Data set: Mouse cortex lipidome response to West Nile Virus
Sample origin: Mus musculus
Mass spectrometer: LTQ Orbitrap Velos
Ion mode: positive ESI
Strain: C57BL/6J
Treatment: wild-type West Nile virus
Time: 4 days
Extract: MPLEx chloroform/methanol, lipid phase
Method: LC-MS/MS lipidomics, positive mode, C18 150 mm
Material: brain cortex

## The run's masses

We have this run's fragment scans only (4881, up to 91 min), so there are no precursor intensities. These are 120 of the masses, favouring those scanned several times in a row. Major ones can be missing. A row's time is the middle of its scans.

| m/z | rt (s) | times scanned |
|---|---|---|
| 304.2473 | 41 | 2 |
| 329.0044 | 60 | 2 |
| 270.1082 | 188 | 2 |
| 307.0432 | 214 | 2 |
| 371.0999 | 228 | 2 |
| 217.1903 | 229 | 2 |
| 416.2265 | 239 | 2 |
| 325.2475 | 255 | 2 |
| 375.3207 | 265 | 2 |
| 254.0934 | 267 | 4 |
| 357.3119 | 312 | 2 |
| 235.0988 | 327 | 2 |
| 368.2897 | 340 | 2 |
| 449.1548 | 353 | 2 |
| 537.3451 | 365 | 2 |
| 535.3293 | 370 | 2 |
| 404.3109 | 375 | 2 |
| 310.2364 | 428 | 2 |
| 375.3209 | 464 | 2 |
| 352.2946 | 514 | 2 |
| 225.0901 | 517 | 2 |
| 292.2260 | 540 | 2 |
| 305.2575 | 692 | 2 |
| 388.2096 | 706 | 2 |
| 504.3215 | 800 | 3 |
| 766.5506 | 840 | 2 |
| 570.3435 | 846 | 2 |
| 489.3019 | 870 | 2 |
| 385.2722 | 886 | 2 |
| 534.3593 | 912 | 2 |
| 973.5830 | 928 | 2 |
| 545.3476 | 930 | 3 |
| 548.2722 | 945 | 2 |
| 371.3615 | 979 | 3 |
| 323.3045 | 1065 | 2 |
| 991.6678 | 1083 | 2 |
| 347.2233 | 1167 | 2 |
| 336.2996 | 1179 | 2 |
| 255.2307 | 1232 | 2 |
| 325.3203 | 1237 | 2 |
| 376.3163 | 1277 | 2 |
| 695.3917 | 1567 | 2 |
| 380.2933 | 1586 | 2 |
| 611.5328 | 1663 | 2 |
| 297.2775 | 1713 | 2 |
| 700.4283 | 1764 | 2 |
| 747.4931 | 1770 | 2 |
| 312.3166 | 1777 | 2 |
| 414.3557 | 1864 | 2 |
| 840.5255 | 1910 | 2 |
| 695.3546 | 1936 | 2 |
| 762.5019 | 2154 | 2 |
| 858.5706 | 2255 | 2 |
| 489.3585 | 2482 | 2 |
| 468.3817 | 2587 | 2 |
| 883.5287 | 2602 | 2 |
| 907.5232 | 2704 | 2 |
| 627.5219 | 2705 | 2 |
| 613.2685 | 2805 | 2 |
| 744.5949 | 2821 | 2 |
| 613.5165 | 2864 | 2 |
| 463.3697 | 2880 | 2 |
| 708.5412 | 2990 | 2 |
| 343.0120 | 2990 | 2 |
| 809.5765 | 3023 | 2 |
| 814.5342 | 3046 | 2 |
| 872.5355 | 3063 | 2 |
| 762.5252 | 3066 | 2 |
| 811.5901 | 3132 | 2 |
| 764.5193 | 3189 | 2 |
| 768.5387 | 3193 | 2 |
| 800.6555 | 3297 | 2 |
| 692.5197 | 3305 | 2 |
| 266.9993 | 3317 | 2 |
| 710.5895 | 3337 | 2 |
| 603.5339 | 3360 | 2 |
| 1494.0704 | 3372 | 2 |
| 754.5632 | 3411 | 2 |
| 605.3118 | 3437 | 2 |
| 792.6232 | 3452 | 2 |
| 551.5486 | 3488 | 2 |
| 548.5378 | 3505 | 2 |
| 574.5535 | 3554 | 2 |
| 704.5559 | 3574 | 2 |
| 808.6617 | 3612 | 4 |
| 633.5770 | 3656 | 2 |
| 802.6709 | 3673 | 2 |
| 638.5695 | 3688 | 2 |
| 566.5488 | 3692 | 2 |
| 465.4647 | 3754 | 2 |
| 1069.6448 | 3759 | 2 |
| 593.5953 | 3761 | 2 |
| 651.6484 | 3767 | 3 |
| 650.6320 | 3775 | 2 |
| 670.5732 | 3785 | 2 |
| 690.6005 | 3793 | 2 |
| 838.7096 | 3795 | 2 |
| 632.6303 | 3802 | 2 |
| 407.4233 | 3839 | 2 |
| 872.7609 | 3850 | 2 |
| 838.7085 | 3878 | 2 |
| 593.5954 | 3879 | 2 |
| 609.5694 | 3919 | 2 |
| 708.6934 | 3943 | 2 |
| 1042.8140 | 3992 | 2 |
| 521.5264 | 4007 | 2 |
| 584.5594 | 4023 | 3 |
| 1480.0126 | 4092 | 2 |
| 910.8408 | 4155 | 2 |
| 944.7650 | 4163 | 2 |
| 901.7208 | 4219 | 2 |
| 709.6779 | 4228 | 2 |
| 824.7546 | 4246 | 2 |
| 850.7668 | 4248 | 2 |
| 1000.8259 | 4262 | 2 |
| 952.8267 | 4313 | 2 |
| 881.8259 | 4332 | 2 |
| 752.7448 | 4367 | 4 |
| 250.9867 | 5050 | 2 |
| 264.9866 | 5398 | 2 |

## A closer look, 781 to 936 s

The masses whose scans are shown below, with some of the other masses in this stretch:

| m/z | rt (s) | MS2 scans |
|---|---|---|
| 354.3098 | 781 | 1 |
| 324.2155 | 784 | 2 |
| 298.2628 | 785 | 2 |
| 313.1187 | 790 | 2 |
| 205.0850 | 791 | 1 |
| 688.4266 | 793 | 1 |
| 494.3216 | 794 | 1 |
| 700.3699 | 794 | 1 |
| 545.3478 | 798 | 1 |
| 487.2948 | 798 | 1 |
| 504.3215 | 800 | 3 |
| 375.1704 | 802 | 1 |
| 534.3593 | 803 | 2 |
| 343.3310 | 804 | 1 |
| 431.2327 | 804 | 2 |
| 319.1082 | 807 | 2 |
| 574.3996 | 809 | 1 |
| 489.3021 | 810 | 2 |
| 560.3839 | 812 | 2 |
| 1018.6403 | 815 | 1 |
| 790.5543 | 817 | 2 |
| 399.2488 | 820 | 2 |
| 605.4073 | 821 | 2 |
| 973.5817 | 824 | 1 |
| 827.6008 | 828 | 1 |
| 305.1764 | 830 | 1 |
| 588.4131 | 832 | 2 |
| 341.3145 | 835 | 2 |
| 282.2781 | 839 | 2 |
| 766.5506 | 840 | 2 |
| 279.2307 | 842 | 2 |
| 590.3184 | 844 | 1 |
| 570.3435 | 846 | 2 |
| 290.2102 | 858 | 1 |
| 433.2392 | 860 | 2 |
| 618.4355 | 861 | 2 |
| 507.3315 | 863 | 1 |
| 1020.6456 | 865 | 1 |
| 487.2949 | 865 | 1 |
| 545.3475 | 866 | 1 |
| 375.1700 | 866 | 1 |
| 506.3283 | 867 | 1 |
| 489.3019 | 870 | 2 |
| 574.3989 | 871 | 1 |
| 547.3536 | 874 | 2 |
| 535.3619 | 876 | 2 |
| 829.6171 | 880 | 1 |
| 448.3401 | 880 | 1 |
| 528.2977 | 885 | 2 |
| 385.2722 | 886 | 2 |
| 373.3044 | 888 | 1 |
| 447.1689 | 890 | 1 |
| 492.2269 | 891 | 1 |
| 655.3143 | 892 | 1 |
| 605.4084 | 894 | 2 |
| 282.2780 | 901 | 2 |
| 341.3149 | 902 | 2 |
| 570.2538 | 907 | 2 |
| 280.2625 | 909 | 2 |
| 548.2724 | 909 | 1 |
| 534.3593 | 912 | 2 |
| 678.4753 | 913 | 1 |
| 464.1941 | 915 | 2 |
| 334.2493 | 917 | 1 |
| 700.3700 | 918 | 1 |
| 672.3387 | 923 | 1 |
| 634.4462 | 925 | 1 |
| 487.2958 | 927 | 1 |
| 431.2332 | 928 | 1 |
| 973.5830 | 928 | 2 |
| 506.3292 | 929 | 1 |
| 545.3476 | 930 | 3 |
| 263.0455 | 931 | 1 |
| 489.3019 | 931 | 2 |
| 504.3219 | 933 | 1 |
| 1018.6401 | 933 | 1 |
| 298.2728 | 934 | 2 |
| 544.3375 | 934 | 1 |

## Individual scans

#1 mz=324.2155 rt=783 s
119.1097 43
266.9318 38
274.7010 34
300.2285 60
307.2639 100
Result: Best ion formula, uncertain: C18H30NO4+.

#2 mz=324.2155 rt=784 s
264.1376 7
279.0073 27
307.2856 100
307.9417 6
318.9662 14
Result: Ion formula C18H30NO4+; adduct and structure open.

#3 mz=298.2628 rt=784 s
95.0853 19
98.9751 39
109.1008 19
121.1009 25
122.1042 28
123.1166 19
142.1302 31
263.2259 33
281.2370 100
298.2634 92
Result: Losses from the precursor: NH3 to 281.2370, H2O + NH3 to 263.2259. Low-mass fragments fit 95.0853 C7H11+.

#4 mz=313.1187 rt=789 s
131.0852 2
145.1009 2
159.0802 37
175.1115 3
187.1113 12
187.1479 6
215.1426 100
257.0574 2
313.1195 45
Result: Losses from the precursor: H3PO4 to 215.1426. Formula candidates: C15H22O5P+, score 0.62; C16H22ClO4+, score 0.09. The first would be C15H21O5P as [M+H]+. If C15H22O5P+: peaks explained: 215.1426 C15H19O+, 187.1479 C14H19+, 187.1113 C13H15O+, 159.0802 C11H11O+.

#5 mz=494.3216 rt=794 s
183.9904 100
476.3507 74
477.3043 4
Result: Best ion formula, uncertain: C24H49NO7P+. This scan alone may not settle the call.

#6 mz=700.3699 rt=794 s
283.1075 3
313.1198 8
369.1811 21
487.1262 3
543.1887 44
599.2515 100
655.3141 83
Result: Losses from the precursor: C2H7N to 655.3141. Formula candidates: C42H49F3N3O3+, score 0.84. The first would be C42H48F3N3O3 as [M+H]+. If C42H49F3N3O3+: peaks explained: 655.3141 C40H42F3N2O3+, 599.2515 C36H34F3N2O3+, 543.1887 C32H26F3N2O3+, 369.1811 C24H24F3+, 313.1198 C20H16F3+.

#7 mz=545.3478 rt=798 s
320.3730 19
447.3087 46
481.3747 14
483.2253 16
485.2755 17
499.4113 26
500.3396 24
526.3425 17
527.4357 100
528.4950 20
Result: Best ion formula, uncertain: C31H50N2O4P+. This ion alone may not settle the call. Some main peaks are unassigned, so the spectrum may be mixed.

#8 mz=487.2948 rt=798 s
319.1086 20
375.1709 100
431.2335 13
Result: Tentatively CC(C)(C)c1cc2c(c(C(C)(C)C)c1)OP(=O)(O)Oc1c(cc(C(C)(C)C)cc1C(C)(C)C)C2 (C29H43O4P, [M+H]+). Class: Organic phosphoric acids and derivatives.
Possible structures for C29H43O4P [M+H]+ (probability): CC(C)(C)c1cc2c(c(C(C)(C)C)c1)OP(=O)(O)Oc1c(cc(C(C)(C)C)cc1C(C)(C)C)C2 (0.54); CC(C)(C)c1ccc2c(C(C)(C)C)c1Cc1c(C(C)(C)C)ccc(c1C(C)(C)C)OP(=O)(O)O2 (0.04); COP1(=O)Oc2c(cc(C(C)(C)C)cc2C(C)(C)C)-c2cc(C(C)(C)C)cc(C(C)(C)C)c2O1 (0.04); CC(C)(C)c1cc2c(c(C(C)(C)C)c1)Cc1c(cc(C(C)(C)C)cc1C(C)(C)C)OP(=O)(O)O2 (0.04); something else (0.34)
Peak assignments: 319.1086 = C17H20O4P+ loss of C12H24; 375.1709 = C21H28O4P+ loss of C8H16; 431.2335 = C25H36O4P+ loss of C4H8

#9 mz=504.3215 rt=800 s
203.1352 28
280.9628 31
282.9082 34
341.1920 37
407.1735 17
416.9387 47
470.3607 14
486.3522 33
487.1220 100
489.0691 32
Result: Appears at about the same time as scan 8, and together they fit one molecule, C29H43O4P, as [M+H]+ there and [M+NH4]+ here. That would make the ion C29H47NO4P+.

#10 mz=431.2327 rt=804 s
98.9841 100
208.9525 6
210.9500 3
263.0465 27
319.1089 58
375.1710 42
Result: Losses from the precursor: C4H8 to 375.1710. Formula candidates: C25H36O4P+, score 0.35.

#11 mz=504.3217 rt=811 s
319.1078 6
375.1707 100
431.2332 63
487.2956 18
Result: This mass peaks at the same time as that of scan 8, and the two masses fit one molecule, C29H43O4P, as [M+H]+ there and [M+NH4]+ here. The ion is then C29H47NO4P+.
Possible structures for C29H43O4P [M+NH4]+ (probability): CC(C)(C)c1cc2c(c(C(C)(C)C)c1)OP(=O)(O)Oc1c(cc(C(C)(C)C)cc1C(C)(C)C)C2 (0.47); something else (0.53)
Peak assignments: 319.1078 = C17H20O4P+ loss of C12H27N; 375.1707 = C21H28O4P+ loss of C8H19N; 431.2332 = C25H36O4P+ loss of C4H11N; 487.2956 = C29H44O4P+ loss of NH3

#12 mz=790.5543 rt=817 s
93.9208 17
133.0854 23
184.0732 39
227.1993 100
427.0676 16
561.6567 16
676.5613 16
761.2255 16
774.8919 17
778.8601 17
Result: Best ion formula, uncertain: C42H81NO10P+.
Peak assignments: 184.0732 = C5H15NO4P+; 227.1993 = C14H27O2+; 676.5613 = C38H79NO6P+ loss of C4H2O4

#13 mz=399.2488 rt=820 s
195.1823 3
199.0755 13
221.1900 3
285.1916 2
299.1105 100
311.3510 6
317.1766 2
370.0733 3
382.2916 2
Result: Best ion formula, uncertain: C18H40O7P+. Some main peaks are unassigned, so the spectrum may be mixed.

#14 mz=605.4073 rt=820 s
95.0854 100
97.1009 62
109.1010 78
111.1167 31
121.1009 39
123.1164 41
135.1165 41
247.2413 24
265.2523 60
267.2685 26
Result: Formula candidates: C41H53N2O2+, score 0.71. The first would be C41H52N2O2 as [M+H]+. If C41H53N2O2+: assigned product ions: 267.2685 C18H35O+, 265.2523 C18H33O+, 247.2413 C18H31+, 135.1165 C10H15+, 123.1164 C9H15+, 121.1009 C9H13+, 111.1167 C8H15+, 109.1010 C8H13+, 97.1009 C7H13+, 95.0854 C7H11+.

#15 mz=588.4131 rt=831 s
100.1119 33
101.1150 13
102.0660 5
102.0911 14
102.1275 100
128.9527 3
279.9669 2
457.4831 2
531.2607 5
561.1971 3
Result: Low-mass fragments fit 102.1275 C6H16N+, 102.0911 C5H12NO+, 100.1119 C6H14N+. Formula candidates: C37H54N3O3+, score 0.10.

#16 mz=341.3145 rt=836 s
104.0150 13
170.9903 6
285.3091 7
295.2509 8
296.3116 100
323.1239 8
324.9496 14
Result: Best ion formula, uncertain: C20H41N2O2+. This scan alone may not settle the call. Some main peaks are unassigned, so the spectrum may be mixed.

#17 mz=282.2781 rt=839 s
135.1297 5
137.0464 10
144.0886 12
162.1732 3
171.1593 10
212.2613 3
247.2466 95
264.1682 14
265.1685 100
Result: Best ion formula, uncertain: C18H36NO+. Some main peaks are unassigned, so the spectrum may be mixed.

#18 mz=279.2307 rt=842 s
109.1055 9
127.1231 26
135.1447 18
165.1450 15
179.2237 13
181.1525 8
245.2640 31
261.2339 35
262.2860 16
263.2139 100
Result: Ion formula C18H31O2+; adduct and structure open. This scan alone may not settle the call. Some main peaks are unassigned, so the spectrum may be mixed.

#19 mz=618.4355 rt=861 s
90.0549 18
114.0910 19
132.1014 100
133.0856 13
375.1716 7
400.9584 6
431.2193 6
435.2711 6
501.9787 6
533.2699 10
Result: Low-mass fragments fit 133.0856 C6H13O3+, 114.0910 C6H12NO+, 90.0549 C3H8NO2+.

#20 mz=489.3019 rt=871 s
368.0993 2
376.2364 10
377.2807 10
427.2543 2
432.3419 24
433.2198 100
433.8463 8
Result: Best ion formula, uncertain: C29H44O4P+. The selected precursor is its M+2 isotope peak.

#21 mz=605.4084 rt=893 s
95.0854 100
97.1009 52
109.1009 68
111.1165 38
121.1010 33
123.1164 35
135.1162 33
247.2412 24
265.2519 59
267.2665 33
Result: Low-mass fragments fit 135.1162 C10H15+, 123.1164 C9H15+, 121.1010 C9H13+, 111.1165 C8H15+, 109.1009 C8H13+, 97.1009 C7H13+, 95.0854 C7H11+.

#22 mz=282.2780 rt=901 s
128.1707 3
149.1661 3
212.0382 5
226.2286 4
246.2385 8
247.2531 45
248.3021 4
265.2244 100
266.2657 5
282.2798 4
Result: Best ion formula, uncertain: C18H36NO+. Some main peaks are unassigned, so the spectrum may be mixed.

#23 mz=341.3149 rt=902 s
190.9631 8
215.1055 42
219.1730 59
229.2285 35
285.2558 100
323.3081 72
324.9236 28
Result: Best ion formula, uncertain: C20H41N2O2+.

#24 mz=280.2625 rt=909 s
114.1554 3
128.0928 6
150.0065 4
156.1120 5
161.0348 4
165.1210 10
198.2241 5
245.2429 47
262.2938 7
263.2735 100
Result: Ion formula C18H34NO+; adduct and structure open. This scan alone may not settle the call. Some main peaks are unassigned, so the spectrum may be mixed.

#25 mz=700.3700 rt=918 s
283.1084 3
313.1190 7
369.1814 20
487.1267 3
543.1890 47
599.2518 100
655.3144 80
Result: Losses from the precursor: C2H7N to 655.3144. Formula candidates: C42H49F3N3O3+, score 0.84. The first would be C42H48F3N3O3 as [M+H]+. If C42H49F3N3O3+: peaks explained: 655.3144 C40H42F3N2O3+, 599.2518 C36H34F3N2O3+, 543.1890 C32H26F3N2O3+, 369.1814 C24H24F3+, 313.1190 C20H16F3+.

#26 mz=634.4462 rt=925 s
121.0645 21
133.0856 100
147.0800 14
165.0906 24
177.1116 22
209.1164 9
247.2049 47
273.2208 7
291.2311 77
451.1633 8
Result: Tentatively Nonoxynol-9, CCCCCCCCCc1ccc(OCCOCCOCCOCCOCCOCCOCCOCCOCCO)cc1 (C33H60O10, [M+NH4]+). Class: Phenol ethers.
Possible structures for C33H60O10 [M+NH4]+ (probability): Nonoxynol-9, CCCCCCCCCc1ccc(OCCOCCOCCOCCOCCOCCOCCOCCOCCO)cc1 (0.66); CCC(C)CC(C)(CC)c1ccc(OCCOCCOCCOCCOCCOCCOCCOCCOCCO)cc1 (0.06); CCC(C)CCC(CC)c1ccc(OCCOCCOCCOCCOCCOCCOCCOCCOCCO)cc1 (0.05); CCCCCCC(C)(C)c1ccc(OCCOCCOCCOCCOCCOCCOCCOCCOCCO)cc1 (0.04); something else (0.19)
Peak assignments: 121.0645 = C8H9O+; 133.0856 = C6H13O3+; 147.0800 = C10H11O+; 165.0906 = C10H13O2+; 177.1116 = C8H17O4+; 209.1164 = C12H17O3+; 247.2049 = C17H27O+; 273.2208 = C19H29O+; 291.2311 = C19H31O2+

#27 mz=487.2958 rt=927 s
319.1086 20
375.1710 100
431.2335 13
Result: Tentatively CC(C)(C)c1cc2c(c(C(C)(C)C)c1)OP(=O)(O)Oc1c(cc(C(C)(C)C)cc1C(C)(C)C)C2 (C29H43O4P, [M+H]+). Class: Organic phosphoric acids and derivatives.
Possible structures for C29H43O4P [M+H]+ (probability): CC(C)(C)c1cc2c(c(C(C)(C)C)c1)OP(=O)(O)Oc1c(cc(C(C)(C)C)cc1C(C)(C)C)C2 (0.54); CC(C)(C)c1ccc2c(C(C)(C)C)c1Cc1c(C(C)(C)C)ccc(c1C(C)(C)C)OP(=O)(O)O2 (0.04); COP1(=O)Oc2c(cc(C(C)(C)C)cc2C(C)(C)C)-c2cc(C(C)(C)C)cc(C(C)(C)C)c2O1 (0.04); CC(C)(C)c1cc2c(c(C(C)(C)C)c1)Cc1c(cc(C(C)(C)C)cc1C(C)(C)C)OP(=O)(O)O2 (0.04); something else (0.34)
Peak assignments: 319.1086 = C17H20O4P+ loss of C12H24; 375.1710 = C21H28O4P+ loss of C8H16; 431.2335 = C25H36O4P+ loss of C4H8

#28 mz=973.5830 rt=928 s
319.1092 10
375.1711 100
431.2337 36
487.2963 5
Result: Appears at about the same time as scan 27, and together they fit one molecule, C29H43O4P, as [M+H]+ there and [2M+H]+ here. The ion is then C58H87O8P2+.
Peak assignments: 319.1092 = C17H20O4P+; 375.1711 = C21H28O4P+; 431.2337 = C25H36O4P+

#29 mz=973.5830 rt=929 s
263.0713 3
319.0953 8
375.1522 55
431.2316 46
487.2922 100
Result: Appears at about the same time as scan 27, and the two masses fit one molecule, C29H43O4P, as [M+H]+ there and [2M+H]+ here. That would make the ion C58H87O8P2+.
Peak assignments: 319.0953 = C20H15O4+; 431.2316 = C18H41O7P2+; 487.2922 = C22H49O7P2+

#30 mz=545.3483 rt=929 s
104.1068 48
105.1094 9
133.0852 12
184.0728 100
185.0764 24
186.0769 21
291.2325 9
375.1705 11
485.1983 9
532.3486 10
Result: Low-mass fragments fit 104.1068 C5H14NO+. Commonly read as 104.1068 (choline), though other structures fit.

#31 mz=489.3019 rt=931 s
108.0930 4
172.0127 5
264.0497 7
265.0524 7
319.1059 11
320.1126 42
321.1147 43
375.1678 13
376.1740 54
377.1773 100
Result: Best ion formula, uncertain: C29H44O4P+. The selected precursor is its M+2 isotope peak.

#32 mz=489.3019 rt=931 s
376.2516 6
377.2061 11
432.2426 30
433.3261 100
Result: Best ion formula, uncertain: C29H44O4P+. The selected precursor is its M+2 isotope peak.

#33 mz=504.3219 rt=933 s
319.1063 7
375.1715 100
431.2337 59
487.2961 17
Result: Best ion formula, uncertain: C29H47NO4P+.
Possible structures for C29H43O4P [M+NH4]+ (probability): CC(C)(C)c1cc2c(c(C(C)(C)C)c1)OP(=O)(O)Oc1c(cc(C(C)(C)C)cc1C(C)(C)C)C2 (0.47); something else (0.53)
Peak assignments: 375.1715 = C21H28O4P+ loss of C8H19N; 431.2337 = C25H36O4P+ loss of C4H11N; 487.2961 = C29H44O4P+ loss of NH3

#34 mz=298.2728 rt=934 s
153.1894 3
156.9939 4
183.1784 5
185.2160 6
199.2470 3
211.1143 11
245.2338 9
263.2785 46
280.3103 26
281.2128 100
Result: Best ion formula, uncertain: C18H36NO2+. Some main peaks are unassigned, so the spectrum may be mixed.

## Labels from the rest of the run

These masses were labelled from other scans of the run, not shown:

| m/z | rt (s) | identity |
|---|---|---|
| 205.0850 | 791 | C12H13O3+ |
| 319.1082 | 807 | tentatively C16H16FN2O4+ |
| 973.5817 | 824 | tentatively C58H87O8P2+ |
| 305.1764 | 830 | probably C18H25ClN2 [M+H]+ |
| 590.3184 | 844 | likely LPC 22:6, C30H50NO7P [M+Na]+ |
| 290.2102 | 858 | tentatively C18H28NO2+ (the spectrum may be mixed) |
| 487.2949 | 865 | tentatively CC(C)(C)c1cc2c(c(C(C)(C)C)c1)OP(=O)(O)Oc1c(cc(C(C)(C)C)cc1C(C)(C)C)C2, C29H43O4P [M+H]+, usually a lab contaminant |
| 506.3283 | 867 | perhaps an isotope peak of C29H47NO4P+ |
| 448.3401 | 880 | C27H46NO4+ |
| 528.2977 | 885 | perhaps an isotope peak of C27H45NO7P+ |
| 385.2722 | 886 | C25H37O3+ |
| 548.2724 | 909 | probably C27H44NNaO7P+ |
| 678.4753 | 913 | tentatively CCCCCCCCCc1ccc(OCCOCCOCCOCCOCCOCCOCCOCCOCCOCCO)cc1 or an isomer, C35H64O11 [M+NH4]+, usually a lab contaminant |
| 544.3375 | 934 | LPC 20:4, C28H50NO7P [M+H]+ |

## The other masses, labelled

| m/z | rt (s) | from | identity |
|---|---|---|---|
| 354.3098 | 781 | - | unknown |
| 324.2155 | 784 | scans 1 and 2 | tentatively C18H30NO4+ |
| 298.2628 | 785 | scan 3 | unknown |
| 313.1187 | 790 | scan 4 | unknown |
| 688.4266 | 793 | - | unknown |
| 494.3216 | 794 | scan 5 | tentatively C24H49NO7P+ |
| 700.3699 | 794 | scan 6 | unknown |
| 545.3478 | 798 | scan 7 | tentatively C31H50N2O4P+ (the spectrum may be mixed) |
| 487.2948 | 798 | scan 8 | tentatively CC(C)(C)c1cc2c(c(C(C)(C)C)c1)OP(=O)(O)Oc1c(cc(C(C)(C)C)cc1C(C)(C)C)C2, C29H43O4P [M+H]+, usually a lab contaminant |
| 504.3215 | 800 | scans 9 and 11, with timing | probably [M+NH4]+ of the molecule that gives 487.2948 (C29H43O4P), usually a lab contaminant |
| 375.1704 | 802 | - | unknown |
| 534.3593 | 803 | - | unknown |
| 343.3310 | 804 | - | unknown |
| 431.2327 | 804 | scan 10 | unknown |
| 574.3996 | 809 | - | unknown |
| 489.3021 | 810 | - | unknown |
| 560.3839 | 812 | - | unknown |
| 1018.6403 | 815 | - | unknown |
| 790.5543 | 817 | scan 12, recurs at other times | tentatively C42H81NO10P+ (perhaps background, or a peak's tail) |
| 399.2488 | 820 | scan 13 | tentatively C18H40O7P+ (the spectrum may be mixed) |
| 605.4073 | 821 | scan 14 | unknown |
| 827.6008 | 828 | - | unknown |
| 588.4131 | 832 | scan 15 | unknown |
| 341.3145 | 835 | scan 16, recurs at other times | tentatively C20H41N2O2+ (the spectrum may be mixed) (perhaps background, or a peak's tail) |
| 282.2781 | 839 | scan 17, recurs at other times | tentatively C18H36NO+ (the spectrum may be mixed) (perhaps background, or a peak's tail) |
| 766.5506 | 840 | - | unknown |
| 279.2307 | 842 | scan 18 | probably C18H31O2+ (the spectrum may be mixed) |
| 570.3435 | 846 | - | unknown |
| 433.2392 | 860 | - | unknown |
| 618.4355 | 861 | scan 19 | unknown |
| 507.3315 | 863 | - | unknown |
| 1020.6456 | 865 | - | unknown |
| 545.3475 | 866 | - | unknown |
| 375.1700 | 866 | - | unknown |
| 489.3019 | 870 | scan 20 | perhaps an isotope peak of C29H44O4P+ |
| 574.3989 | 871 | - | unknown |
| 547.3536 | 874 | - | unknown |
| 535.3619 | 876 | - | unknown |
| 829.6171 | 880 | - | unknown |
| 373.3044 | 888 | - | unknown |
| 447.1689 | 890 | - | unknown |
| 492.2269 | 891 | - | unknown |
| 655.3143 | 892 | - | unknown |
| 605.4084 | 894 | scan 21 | unknown |
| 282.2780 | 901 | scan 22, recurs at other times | tentatively C18H36NO+ (the spectrum may be mixed) (perhaps background, or a peak's tail) |
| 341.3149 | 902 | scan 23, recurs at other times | tentatively C20H41N2O2+ (perhaps background, or a peak's tail) |
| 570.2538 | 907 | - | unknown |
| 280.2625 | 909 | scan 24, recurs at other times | probably C18H34NO+ (the spectrum may be mixed) (perhaps background, or a peak's tail) |
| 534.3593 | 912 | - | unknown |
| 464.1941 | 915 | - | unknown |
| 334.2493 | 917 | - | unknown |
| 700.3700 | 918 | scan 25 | unknown |
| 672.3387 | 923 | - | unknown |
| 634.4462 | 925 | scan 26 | tentatively Nonoxynol-9, C33H60O10 [M+NH4]+, usually a lab contaminant |
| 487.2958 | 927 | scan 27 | tentatively CC(C)(C)c1cc2c(c(C(C)(C)C)c1)OP(=O)(O)Oc1c(cc(C(C)(C)C)cc1C(C)(C)C)C2, C29H43O4P [M+H]+, usually a lab contaminant |
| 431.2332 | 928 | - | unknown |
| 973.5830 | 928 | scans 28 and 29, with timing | probably [2M+H]+ of the molecule that gives 487.2958 (C29H43O4P), usually a lab contaminant |
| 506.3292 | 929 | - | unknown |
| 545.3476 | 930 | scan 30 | unknown |
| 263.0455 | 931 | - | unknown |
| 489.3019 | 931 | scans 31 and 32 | perhaps an isotope peak of C29H44O4P+ |
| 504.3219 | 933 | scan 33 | tentatively C29H47NO4P+ |
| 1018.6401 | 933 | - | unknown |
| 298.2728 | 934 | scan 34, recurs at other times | tentatively C18H36NO2+ (the spectrum may be mixed) (perhaps background, or a peak's tail) |

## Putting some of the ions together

- At 798 s, 2 masses probably come from one molecule, tentatively CC(C)(C)c1cc2c(c(C(C)(C)C)c1)OP(=O)(O)Oc1c(cc(C(C)(C)C)cc1C(C)(C)C)C2 (C29H43O4P), usually a lab contaminant: 487.2948 [M+H]+ and 504.3215 [M+NH4]+.
- At 927 s, 2 masses probably come from one molecule, tentatively CC(C)(C)c1cc2c(c(C(C)(C)C)c1)OP(=O)(O)Oc1c(cc(C(C)(C)C)cc1C(C)(C)C)C2 (C29H43O4P), usually a lab contaminant: 487.2958 [M+H]+ and 973.5830 [2M+H]+.